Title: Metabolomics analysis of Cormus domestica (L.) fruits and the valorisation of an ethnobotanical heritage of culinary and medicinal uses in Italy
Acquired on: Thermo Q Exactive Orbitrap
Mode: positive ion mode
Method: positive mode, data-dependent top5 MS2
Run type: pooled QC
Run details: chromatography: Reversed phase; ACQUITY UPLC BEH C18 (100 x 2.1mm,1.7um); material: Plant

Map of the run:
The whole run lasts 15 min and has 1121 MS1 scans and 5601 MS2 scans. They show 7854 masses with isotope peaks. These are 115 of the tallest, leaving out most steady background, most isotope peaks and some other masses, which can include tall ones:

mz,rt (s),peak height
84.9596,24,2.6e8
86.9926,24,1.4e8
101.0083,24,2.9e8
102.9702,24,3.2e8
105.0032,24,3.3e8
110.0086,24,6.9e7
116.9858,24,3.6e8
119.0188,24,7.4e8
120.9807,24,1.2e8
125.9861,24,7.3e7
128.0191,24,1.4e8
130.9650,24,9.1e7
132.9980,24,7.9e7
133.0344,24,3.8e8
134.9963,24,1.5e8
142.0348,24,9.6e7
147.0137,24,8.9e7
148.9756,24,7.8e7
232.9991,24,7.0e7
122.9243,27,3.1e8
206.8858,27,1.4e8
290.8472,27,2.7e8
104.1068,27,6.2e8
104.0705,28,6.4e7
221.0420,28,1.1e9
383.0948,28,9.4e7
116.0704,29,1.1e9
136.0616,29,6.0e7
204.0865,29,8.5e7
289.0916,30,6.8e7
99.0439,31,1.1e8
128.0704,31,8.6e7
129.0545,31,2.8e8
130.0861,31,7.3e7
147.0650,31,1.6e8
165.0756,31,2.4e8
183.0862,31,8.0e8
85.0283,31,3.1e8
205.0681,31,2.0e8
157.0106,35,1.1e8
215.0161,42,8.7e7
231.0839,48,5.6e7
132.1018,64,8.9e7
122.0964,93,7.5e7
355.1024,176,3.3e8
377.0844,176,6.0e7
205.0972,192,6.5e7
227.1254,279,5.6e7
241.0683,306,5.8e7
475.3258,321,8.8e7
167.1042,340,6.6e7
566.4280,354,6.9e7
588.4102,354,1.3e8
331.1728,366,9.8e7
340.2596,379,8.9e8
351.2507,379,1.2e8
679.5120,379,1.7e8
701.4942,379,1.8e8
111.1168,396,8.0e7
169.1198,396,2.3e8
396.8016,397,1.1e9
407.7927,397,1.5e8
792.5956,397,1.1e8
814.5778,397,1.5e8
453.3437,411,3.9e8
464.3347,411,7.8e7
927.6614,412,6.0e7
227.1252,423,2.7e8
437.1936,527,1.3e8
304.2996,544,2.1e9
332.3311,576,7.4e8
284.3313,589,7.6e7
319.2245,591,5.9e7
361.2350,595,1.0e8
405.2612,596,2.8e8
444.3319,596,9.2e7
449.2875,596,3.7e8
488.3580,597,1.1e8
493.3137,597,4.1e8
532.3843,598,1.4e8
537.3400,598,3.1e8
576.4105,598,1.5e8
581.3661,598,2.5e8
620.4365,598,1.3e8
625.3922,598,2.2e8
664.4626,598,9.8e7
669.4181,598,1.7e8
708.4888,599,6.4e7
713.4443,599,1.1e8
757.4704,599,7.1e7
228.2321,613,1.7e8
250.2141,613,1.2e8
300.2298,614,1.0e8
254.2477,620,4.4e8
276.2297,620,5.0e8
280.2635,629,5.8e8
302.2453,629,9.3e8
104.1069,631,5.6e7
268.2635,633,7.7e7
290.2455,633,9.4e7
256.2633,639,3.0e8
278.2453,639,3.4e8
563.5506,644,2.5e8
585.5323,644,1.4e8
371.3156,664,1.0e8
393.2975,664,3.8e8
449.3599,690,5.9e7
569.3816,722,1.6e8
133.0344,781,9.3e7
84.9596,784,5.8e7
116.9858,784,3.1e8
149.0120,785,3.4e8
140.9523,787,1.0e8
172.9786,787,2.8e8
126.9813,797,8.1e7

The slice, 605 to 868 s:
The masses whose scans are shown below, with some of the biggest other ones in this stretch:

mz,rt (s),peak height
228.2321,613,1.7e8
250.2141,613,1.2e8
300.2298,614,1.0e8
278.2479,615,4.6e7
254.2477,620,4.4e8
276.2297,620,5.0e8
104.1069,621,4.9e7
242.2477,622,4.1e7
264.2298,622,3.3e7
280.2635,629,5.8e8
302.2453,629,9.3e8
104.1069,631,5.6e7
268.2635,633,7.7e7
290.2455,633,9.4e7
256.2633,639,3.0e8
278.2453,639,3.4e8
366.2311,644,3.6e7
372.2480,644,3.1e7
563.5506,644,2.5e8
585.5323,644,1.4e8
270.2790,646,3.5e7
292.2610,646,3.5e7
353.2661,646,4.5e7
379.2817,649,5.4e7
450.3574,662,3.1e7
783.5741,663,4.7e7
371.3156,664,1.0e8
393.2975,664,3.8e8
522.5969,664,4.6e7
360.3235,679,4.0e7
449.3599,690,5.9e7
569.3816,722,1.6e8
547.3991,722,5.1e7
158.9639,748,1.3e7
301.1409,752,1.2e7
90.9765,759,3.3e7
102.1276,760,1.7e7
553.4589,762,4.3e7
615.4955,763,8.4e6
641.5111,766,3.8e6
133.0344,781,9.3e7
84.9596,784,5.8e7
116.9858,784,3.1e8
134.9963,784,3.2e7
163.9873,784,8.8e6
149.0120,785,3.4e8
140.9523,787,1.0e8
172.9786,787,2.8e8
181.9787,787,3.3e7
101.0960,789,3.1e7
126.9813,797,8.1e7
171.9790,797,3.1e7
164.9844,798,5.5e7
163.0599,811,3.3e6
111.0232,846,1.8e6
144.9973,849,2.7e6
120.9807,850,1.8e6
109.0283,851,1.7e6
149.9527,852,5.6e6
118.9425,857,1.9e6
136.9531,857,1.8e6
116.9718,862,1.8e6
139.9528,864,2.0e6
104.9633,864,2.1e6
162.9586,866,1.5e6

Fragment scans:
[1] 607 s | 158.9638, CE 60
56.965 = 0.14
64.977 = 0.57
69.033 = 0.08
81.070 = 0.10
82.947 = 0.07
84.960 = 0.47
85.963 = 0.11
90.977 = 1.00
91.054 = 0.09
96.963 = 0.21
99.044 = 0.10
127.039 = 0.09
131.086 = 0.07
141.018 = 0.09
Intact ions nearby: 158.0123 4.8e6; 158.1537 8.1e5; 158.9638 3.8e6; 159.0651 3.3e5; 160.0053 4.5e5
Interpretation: Likely salt cluster ion. This scan alone may not settle the call.

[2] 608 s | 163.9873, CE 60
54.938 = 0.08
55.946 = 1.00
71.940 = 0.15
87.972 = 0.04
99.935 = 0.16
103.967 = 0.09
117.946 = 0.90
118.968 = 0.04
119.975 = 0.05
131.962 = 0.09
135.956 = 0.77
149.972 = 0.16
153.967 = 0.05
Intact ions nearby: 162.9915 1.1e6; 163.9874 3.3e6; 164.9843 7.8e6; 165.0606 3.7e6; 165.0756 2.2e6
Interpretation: Likely inorganic or metal-containing ion.

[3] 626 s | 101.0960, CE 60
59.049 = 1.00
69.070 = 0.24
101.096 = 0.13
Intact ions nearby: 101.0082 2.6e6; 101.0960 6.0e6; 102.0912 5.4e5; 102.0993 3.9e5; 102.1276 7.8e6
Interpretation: Ion C6H13O+, likely [M+H]+ of C6H12O; structure open. Likely class: Organooxygen compounds.
Peak assignments:
59.049 C3H7O+ (loss of C3H6)
69.070 C5H9+ (loss of CH4O)
101.096 C6H13O+ (precursor)

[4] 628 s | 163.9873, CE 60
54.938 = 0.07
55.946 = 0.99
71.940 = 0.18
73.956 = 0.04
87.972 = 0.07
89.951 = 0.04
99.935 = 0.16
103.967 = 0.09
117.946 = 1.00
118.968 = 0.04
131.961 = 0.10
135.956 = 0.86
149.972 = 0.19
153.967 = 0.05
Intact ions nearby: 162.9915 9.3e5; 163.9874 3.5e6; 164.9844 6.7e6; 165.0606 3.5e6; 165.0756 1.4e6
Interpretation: Likely inorganic or metal-containing ion.

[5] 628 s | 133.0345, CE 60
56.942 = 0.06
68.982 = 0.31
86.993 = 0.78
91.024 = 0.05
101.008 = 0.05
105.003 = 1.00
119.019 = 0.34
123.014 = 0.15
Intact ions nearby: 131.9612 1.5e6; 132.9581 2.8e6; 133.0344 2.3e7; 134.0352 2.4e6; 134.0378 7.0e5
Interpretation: Likely magnesium adduct ion: MgC3H9O4+.

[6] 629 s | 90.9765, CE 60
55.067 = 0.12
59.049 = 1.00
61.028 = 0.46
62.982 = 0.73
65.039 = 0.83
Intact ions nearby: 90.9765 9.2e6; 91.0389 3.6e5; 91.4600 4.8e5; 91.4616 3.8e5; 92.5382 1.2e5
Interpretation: Precursor loses CO to 62.982.

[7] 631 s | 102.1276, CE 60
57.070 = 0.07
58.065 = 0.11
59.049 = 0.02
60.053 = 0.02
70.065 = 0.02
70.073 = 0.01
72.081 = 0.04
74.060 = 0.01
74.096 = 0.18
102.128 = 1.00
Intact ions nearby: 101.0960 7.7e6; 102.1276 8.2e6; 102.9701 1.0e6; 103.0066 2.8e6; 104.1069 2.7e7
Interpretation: Tentatively Triethylamine, CCN(CC)CC (C6H15N, [M+H]+). Likely class: Organonitrogen compounds.
Candidates for C6H15N [M+H]+, with the chance of each:
Triethylamine, CCN(CC)CC: 0.62
other: 0.38
Peak assignments:
57.070 C4H9+ (loss of C2H7N)
58.065 C3H8N+ (loss of C3H8)
72.081 C4H10N+ (loss of C2H6)
74.096 C4H12N+ (loss of C2H4)
102.128 C6H16N+ (precursor)

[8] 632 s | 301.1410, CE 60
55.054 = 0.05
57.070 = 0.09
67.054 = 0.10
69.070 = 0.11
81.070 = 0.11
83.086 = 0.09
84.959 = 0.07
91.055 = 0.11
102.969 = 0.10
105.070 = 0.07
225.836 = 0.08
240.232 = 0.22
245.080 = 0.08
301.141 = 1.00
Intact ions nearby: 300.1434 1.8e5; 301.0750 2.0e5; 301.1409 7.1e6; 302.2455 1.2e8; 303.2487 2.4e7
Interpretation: Ion formula probably C16H22NaO4+. This scan alone may not settle the call.
Peak assignments:
55.054 C4H7+
57.070 C4H9+
67.054 C5H7+
69.070 C5H9+
81.070 C6H9+
83.086 C6H11+
91.055 C7H7+
105.070 C8H9+ (loss of C8H13NaO4)
245.080 C12H14NaO4+ (loss of C4H8)
301.141 C16H22NaO4+ (precursor)

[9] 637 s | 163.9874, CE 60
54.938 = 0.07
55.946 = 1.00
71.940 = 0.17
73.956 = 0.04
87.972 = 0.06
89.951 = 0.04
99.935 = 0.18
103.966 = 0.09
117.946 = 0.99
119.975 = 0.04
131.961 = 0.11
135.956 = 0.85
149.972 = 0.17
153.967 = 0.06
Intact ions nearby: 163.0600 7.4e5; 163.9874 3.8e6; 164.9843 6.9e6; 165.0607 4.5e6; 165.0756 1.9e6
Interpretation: Likely inorganic or metal-containing ion.

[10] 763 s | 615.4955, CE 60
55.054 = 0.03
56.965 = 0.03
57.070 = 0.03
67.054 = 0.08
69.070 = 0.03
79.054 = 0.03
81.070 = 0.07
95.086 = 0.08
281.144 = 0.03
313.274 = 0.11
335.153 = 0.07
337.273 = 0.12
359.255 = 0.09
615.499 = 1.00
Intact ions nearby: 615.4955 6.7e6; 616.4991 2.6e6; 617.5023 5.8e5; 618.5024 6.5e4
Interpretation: Low-mass fragments fit 95.086 C7H11+, 81.070 C6H9+, 79.054 C6H7+, 69.070 C5H9+, 67.054 C5H7+, 57.070 C4H9+, 55.054 C4H7+.

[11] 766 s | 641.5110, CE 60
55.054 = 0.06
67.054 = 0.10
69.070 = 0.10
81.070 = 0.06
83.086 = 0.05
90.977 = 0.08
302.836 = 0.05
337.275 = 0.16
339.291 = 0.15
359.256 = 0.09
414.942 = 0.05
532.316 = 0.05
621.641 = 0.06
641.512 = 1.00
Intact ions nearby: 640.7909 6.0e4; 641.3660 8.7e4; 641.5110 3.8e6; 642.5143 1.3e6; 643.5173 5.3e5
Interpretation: Ion formula C39H70NaO5+; adduct and structure open. This scan alone may not settle the call.

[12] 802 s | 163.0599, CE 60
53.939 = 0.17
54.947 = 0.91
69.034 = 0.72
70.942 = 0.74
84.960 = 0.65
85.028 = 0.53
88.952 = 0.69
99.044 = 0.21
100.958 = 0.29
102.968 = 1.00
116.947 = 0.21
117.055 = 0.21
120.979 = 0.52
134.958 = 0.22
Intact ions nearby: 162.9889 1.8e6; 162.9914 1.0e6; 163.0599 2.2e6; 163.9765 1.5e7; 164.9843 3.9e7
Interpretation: Ion formula C6H11O5+; adduct and structure open. Some main peaks are unassigned, so the spectrum may be mixed. The spectrum may be mixed.

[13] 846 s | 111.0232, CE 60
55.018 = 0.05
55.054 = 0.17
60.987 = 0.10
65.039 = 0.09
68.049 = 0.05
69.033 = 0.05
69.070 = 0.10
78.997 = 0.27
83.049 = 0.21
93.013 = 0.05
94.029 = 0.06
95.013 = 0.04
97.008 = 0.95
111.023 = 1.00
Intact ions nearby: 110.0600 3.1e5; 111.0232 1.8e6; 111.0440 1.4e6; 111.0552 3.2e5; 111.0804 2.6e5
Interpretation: Unknown. The spectrum may be mixed.

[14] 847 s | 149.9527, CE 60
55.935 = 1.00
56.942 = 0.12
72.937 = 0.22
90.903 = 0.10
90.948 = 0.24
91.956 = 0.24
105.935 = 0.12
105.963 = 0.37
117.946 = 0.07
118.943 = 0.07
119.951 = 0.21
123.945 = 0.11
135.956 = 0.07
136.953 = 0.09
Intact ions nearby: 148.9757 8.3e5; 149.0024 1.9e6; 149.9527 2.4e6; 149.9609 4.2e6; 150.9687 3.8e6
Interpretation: Likely inorganic or metal-containing ion. The spectrum may be mixed.

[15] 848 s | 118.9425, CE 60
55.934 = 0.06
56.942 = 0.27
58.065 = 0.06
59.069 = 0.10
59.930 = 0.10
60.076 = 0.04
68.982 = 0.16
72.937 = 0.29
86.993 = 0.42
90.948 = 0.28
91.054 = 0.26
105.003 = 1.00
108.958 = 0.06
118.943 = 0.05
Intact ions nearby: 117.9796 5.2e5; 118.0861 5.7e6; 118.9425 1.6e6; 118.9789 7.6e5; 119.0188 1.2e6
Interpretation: Likely iron adduct ion: FeCH3O3+. The spectrum may be mixed.

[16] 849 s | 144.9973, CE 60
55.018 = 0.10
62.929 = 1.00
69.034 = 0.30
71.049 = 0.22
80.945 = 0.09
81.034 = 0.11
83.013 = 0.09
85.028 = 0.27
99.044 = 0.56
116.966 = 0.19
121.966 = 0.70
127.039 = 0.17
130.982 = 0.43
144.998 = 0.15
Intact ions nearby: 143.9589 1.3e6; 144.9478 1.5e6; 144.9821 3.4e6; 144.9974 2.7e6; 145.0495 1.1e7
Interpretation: Likely inorganic or metal-containing ion. This scan alone may not settle the call. The spectrum may be mixed.

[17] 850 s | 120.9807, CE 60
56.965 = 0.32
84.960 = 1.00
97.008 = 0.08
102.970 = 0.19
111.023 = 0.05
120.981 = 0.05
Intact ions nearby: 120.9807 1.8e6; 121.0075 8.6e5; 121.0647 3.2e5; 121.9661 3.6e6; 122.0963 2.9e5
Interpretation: Likely calcium adduct ion: CaCH5O4+. The spectrum may be mixed.

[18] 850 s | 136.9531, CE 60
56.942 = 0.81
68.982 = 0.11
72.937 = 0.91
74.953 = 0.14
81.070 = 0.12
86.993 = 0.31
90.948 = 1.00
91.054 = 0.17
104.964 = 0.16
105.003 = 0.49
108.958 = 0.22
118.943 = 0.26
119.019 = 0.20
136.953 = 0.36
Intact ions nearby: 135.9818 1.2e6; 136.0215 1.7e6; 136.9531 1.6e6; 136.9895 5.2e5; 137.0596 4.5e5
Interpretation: Likely inorganic or metal-containing ion. The spectrum may be mixed.

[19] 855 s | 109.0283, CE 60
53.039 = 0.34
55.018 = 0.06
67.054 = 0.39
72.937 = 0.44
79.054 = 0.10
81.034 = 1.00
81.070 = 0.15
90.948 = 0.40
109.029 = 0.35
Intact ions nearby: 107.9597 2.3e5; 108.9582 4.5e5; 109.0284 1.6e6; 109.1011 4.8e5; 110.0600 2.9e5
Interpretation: Ion formula C6H5O2+; adduct and structure open.

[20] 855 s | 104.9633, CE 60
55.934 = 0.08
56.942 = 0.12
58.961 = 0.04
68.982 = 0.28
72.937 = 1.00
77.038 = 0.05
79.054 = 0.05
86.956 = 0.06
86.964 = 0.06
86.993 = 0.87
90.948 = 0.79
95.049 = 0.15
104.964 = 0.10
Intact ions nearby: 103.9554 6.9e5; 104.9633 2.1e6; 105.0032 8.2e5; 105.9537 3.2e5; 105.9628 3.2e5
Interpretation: Likely inorganic or metal-containing ion.

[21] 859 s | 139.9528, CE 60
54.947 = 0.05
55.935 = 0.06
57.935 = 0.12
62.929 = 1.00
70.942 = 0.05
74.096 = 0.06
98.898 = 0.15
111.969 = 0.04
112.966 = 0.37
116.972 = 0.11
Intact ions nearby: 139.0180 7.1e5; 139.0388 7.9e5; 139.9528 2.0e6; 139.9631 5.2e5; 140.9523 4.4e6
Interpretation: Likely inorganic or metal-containing ion.

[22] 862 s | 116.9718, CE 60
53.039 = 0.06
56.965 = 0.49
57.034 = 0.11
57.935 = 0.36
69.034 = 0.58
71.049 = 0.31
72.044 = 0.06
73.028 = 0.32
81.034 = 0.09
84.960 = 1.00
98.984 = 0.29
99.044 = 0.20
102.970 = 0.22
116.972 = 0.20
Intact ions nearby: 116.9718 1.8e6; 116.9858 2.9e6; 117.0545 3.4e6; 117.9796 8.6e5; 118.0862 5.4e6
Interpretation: Not annotated. The spectrum may be mixed.

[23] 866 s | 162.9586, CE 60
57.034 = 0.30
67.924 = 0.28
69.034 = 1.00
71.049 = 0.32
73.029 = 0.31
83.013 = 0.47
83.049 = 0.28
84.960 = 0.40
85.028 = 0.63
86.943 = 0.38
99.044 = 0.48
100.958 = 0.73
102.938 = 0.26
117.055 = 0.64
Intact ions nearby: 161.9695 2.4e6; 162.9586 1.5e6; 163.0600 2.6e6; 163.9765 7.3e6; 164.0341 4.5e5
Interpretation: Unassigned. The spectrum may be mixed.

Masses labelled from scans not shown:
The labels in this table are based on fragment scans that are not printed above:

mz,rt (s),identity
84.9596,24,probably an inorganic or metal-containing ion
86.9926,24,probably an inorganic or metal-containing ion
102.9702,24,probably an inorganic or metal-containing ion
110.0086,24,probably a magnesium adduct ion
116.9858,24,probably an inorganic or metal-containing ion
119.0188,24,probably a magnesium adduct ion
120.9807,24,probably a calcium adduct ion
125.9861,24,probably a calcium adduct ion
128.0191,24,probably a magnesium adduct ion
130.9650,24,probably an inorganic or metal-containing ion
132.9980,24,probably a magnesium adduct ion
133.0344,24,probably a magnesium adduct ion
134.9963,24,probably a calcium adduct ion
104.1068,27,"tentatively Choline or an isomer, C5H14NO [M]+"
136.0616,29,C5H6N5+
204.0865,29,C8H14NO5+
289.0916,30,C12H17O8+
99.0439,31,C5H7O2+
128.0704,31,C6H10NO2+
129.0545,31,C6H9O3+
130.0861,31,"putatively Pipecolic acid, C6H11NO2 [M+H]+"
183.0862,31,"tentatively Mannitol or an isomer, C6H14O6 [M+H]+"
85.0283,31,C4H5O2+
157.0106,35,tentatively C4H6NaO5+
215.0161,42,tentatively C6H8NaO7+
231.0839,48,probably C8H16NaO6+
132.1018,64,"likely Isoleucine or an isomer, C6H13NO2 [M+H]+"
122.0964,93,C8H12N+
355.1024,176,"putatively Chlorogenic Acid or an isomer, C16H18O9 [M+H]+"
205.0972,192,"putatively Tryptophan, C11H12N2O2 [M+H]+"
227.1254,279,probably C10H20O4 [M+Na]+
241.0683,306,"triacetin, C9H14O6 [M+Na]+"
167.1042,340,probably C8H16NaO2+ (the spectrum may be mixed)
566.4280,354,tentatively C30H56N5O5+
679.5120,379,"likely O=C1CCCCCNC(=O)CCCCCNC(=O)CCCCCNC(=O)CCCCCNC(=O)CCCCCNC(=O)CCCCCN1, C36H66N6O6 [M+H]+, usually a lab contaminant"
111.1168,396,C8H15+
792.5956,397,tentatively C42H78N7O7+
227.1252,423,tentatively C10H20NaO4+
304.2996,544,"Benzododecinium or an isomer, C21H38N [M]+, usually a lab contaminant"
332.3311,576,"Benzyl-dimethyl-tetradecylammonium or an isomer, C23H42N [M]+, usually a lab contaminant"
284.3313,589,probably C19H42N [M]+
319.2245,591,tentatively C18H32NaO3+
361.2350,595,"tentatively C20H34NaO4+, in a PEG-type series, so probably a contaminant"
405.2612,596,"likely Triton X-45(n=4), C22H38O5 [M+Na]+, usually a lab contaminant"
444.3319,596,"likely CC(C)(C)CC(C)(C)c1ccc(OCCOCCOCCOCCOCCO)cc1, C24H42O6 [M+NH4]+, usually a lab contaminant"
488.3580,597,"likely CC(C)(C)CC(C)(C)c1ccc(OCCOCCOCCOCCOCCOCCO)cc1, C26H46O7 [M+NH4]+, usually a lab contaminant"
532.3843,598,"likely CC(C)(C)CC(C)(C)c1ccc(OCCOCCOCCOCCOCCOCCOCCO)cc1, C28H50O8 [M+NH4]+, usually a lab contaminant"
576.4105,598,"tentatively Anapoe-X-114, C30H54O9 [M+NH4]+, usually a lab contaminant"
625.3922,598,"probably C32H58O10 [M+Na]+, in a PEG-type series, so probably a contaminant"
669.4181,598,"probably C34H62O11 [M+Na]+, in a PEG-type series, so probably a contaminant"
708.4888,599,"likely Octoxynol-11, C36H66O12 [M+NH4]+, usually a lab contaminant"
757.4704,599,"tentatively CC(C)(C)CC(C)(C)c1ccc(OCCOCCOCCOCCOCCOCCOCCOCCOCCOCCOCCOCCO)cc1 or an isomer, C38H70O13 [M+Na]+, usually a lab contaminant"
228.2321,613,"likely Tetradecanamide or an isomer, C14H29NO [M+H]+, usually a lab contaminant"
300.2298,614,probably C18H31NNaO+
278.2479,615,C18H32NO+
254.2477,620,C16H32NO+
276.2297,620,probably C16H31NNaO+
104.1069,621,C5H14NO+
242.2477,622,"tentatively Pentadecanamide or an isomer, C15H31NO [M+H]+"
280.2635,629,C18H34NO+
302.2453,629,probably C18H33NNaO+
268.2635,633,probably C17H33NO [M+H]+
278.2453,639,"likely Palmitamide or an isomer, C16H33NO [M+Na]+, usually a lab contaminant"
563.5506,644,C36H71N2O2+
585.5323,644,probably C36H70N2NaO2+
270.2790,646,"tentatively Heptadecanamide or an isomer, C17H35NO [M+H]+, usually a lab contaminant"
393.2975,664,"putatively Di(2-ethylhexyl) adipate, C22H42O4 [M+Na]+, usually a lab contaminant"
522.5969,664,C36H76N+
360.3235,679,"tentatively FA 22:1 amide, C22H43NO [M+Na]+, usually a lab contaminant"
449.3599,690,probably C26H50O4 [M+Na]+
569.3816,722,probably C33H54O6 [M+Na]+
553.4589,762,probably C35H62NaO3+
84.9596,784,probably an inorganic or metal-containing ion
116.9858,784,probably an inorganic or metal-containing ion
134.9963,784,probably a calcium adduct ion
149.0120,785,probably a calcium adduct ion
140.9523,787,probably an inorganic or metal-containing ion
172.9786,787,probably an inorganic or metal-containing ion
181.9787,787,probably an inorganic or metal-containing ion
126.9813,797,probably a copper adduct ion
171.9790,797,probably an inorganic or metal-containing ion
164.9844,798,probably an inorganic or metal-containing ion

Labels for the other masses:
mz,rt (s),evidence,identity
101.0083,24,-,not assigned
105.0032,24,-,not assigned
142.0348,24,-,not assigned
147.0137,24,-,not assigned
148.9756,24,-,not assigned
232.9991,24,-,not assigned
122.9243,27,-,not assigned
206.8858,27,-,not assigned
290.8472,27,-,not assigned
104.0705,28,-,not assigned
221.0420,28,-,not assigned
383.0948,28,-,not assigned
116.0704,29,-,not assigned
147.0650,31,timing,probably [M+H-2H2O]+ of the molecule that gives 183.0862 (tentatively Mannitol or an isomer)
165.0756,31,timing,probably [M+H-H2O]+ of the molecule that gives 183.0862 (tentatively Mannitol or an isomer)
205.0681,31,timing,probably [M+Na]+ of the molecule that gives 183.0862 (tentatively Mannitol or an isomer)
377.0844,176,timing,probably [M+Na]+ of the molecule that gives 355.1024 (putatively Chlorogenic Acid or an isomer)
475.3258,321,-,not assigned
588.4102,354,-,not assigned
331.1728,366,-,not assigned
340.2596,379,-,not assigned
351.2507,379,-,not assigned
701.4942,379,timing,"probably [M+Na]+ of the molecule that gives 679.5120 (C36H66N6O6), usually a lab contaminant"
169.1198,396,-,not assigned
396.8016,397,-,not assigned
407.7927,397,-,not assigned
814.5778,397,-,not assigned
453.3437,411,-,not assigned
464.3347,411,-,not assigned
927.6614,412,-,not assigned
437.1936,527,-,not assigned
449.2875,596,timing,"probably [M+Na]+ of the molecule that gives 444.3319 (likely CC(C)(C)CC(C)(C)c1ccc(OCCOCCOCCOCCOCCO)cc1), usually a lab contaminant"
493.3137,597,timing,"probably [M+Na]+ of the molecule that gives 488.3580 (C26H46O7), usually a lab contaminant"
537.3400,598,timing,"probably [M+Na]+ of the molecule that gives 532.3843 (C28H50O8), usually a lab contaminant"
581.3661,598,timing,"probably [M+Na]+ of the molecule that gives 576.4105 (tentatively Anapoe-X-114), usually a lab contaminant"
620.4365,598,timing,"probably [M+NH4]+ of the molecule that gives 625.3922 (C32H58O10), in a PEG-type series, so probably a contaminant"
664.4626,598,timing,"probably [M+NH4]+ of the molecule that gives 669.4181 (C34H62O11), in a PEG-type series, so probably a contaminant"
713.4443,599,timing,"probably [M+Na]+ of the molecule that gives 708.4888 (likely Octoxynol-11), usually a lab contaminant"
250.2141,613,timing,"probably [M+Na]+ of the molecule that gives 228.2321 (likely Tetradecanamide or an isomer), usually a lab contaminant"
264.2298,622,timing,probably [M+Na]+ of the molecule that gives 242.2477 (tentatively Pentadecanamide or an isomer)
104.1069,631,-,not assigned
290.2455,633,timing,probably [M+Na]+ of the molecule that gives 268.2635 (C17H33NO)
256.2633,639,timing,"probably [M+H]+ of the molecule that gives 278.2453 (likely Palmitamide or an isomer), usually a lab contaminant"
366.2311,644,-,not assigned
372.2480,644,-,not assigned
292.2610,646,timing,"probably [M+Na]+ of the molecule that gives 270.2790 (tentatively Heptadecanamide or an isomer), usually a lab contaminant"
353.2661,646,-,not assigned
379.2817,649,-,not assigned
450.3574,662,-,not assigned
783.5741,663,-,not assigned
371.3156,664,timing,"probably [M+H]+ of the molecule that gives 393.2975 (putatively Di(2-ethylhexyl) adipate), usually a lab contaminant"
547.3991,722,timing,probably [M+H]+ of the molecule that gives 569.3816 (C33H54O6)
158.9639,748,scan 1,probably a salt cluster ion
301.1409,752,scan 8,tentatively C16H22NaO4+
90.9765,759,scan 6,not assigned
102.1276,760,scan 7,"tentatively Triethylamine, C6H15N [M+H]+, usually a lab contaminant"
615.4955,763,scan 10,not assigned
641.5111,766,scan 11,probably C39H70NaO5+
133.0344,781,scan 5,probably a magnesium adduct ion
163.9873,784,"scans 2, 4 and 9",probably an inorganic or metal-containing ion
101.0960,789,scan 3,probably C6H12O [M+H]+
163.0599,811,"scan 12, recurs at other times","probably C6H11O5+ (the spectrum may be mixed) (perhaps background, or a peak's tail)"
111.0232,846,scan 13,not assigned
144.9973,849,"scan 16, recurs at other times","probably an inorganic or metal-containing ion (perhaps background, or a peak's tail)"
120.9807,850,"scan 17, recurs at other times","probably a calcium adduct ion (perhaps background, or a peak's tail)"
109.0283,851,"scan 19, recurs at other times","probably C6H5O2+ (perhaps background, or a peak's tail)"
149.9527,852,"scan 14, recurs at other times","probably an inorganic or metal-containing ion (perhaps background, or a peak's tail)"
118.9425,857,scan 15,probably an iron adduct ion
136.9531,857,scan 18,probably an inorganic or metal-containing ion
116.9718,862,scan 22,not assigned
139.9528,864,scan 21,probably an inorganic or metal-containing ion
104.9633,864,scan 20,probably an inorganic or metal-containing ion
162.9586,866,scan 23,not assigned

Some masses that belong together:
- At 31 s, 4 masses probably come from one molecule, tentatively Mannitol or an isomer (C6H14O6): 183.0862 [M+H]+, 205.0681 [M+Na]+, 165.0756 [M+H-H2O]+ and 147.0650 [M+H-2H2O]+.
- At 176 s, 2 masses probably come from one molecule, putatively Chlorogenic Acid or an isomer (C16H18O9): 355.1024 [M+H]+ and 377.0844 [M+Na]+.
- At 379 s, 2 masses probably come from one molecule, likely O=C1CCCCCNC(=O)CCCCCNC(=O)CCCCCNC(=O)CCCCCNC(=O)CCCCCNC(=O)CCCCCN1 (C36H66N6O6), usually a lab contaminant: 679.5120 [M+H]+ and 701.4942 [M+Na]+.
- At 596 s, 2 masses probably come from one molecule, likely CC(C)(C)CC(C)(C)c1ccc(OCCOCCOCCOCCOCCO)cc1 (C24H42O6), usually a lab contaminant: 444.3319 [M+NH4]+ and 449.2875 [M+Na]+.
- At 597 s, 2 masses probably come from one molecule, likely CC(C)(C)CC(C)(C)c1ccc(OCCOCCOCCOCCOCCOCCO)cc1 (C26H46O7), usually a lab contaminant: 488.3580 [M+NH4]+ and 493.3137 [M+Na]+.
- At 598 s, 2 masses probably come from one molecule, likely CC(C)(C)CC(C)(C)c1ccc(OCCOCCOCCOCCOCCOCCOCCO)cc1 (C28H50O8), usually a lab contaminant: 532.3843 [M+NH4]+ and 537.3400 [M+Na]+.
- At 598 s, 2 masses probably come from one molecule, tentatively Anapoe-X-114 (C30H54O9), usually a lab contaminant: 576.4105 [M+NH4]+ and 581.3661 [M+Na]+.
- At 598 s, 2 masses probably come from one molecule, C32H58O10, in a PEG-type series, so probably a contaminant: 625.3922 [M+Na]+ and 620.4365 [M+NH4]+.
- At 598 s, 2 masses probably come from one molecule, C34H62O11, in a PEG-type series, so probably a contaminant: 669.4181 [M+Na]+ and 664.4626 [M+NH4]+.
- At 599 s, 2 masses probably come from one molecule, likely Octoxynol-11 (C36H66O12), usually a lab contaminant: 708.4888 [M+NH4]+ and 713.4443 [M+Na]+.
- At 613 s, 2 masses probably come from one molecule, likely Tetradecanamide or an isomer (C14H29NO), usually a lab contaminant: 228.2321 [M+H]+ and 250.2141 [M+Na]+.
- At 622 s, 2 masses probably come from one molecule, tentatively Pentadecanamide or an isomer (C15H31NO): 242.2477 [M+H]+ and 264.2298 [M+Na]+.
- At 633 s, 2 masses probably come from one molecule, C17H33NO: 268.2635 [M+H]+ and 290.2455 [M+Na]+.
- At 639 s, 2 masses probably come from one molecule, likely Palmitamide or an isomer (C16H33NO), usually a lab contaminant: 278.2453 [M+Na]+ and 256.2633 [M+H]+.
- At 646 s, 2 masses probably come from one molecule, tentatively Heptadecanamide or an isomer (C17H35NO), usually a lab contaminant: 270.2790 [M+H]+ and 292.2610 [M+Na]+.
- At 664 s, 2 masses probably come from one molecule, putatively Di(2-ethylhexyl) adipate (C22H42O4), usually a lab contaminant: 393.2975 [M+Na]+ and 371.3156 [M+H]+.
- At 722 s, 2 masses probably come from one molecule, C33H54O6: 569.3816 [M+Na]+ and 547.3991 [M+H]+.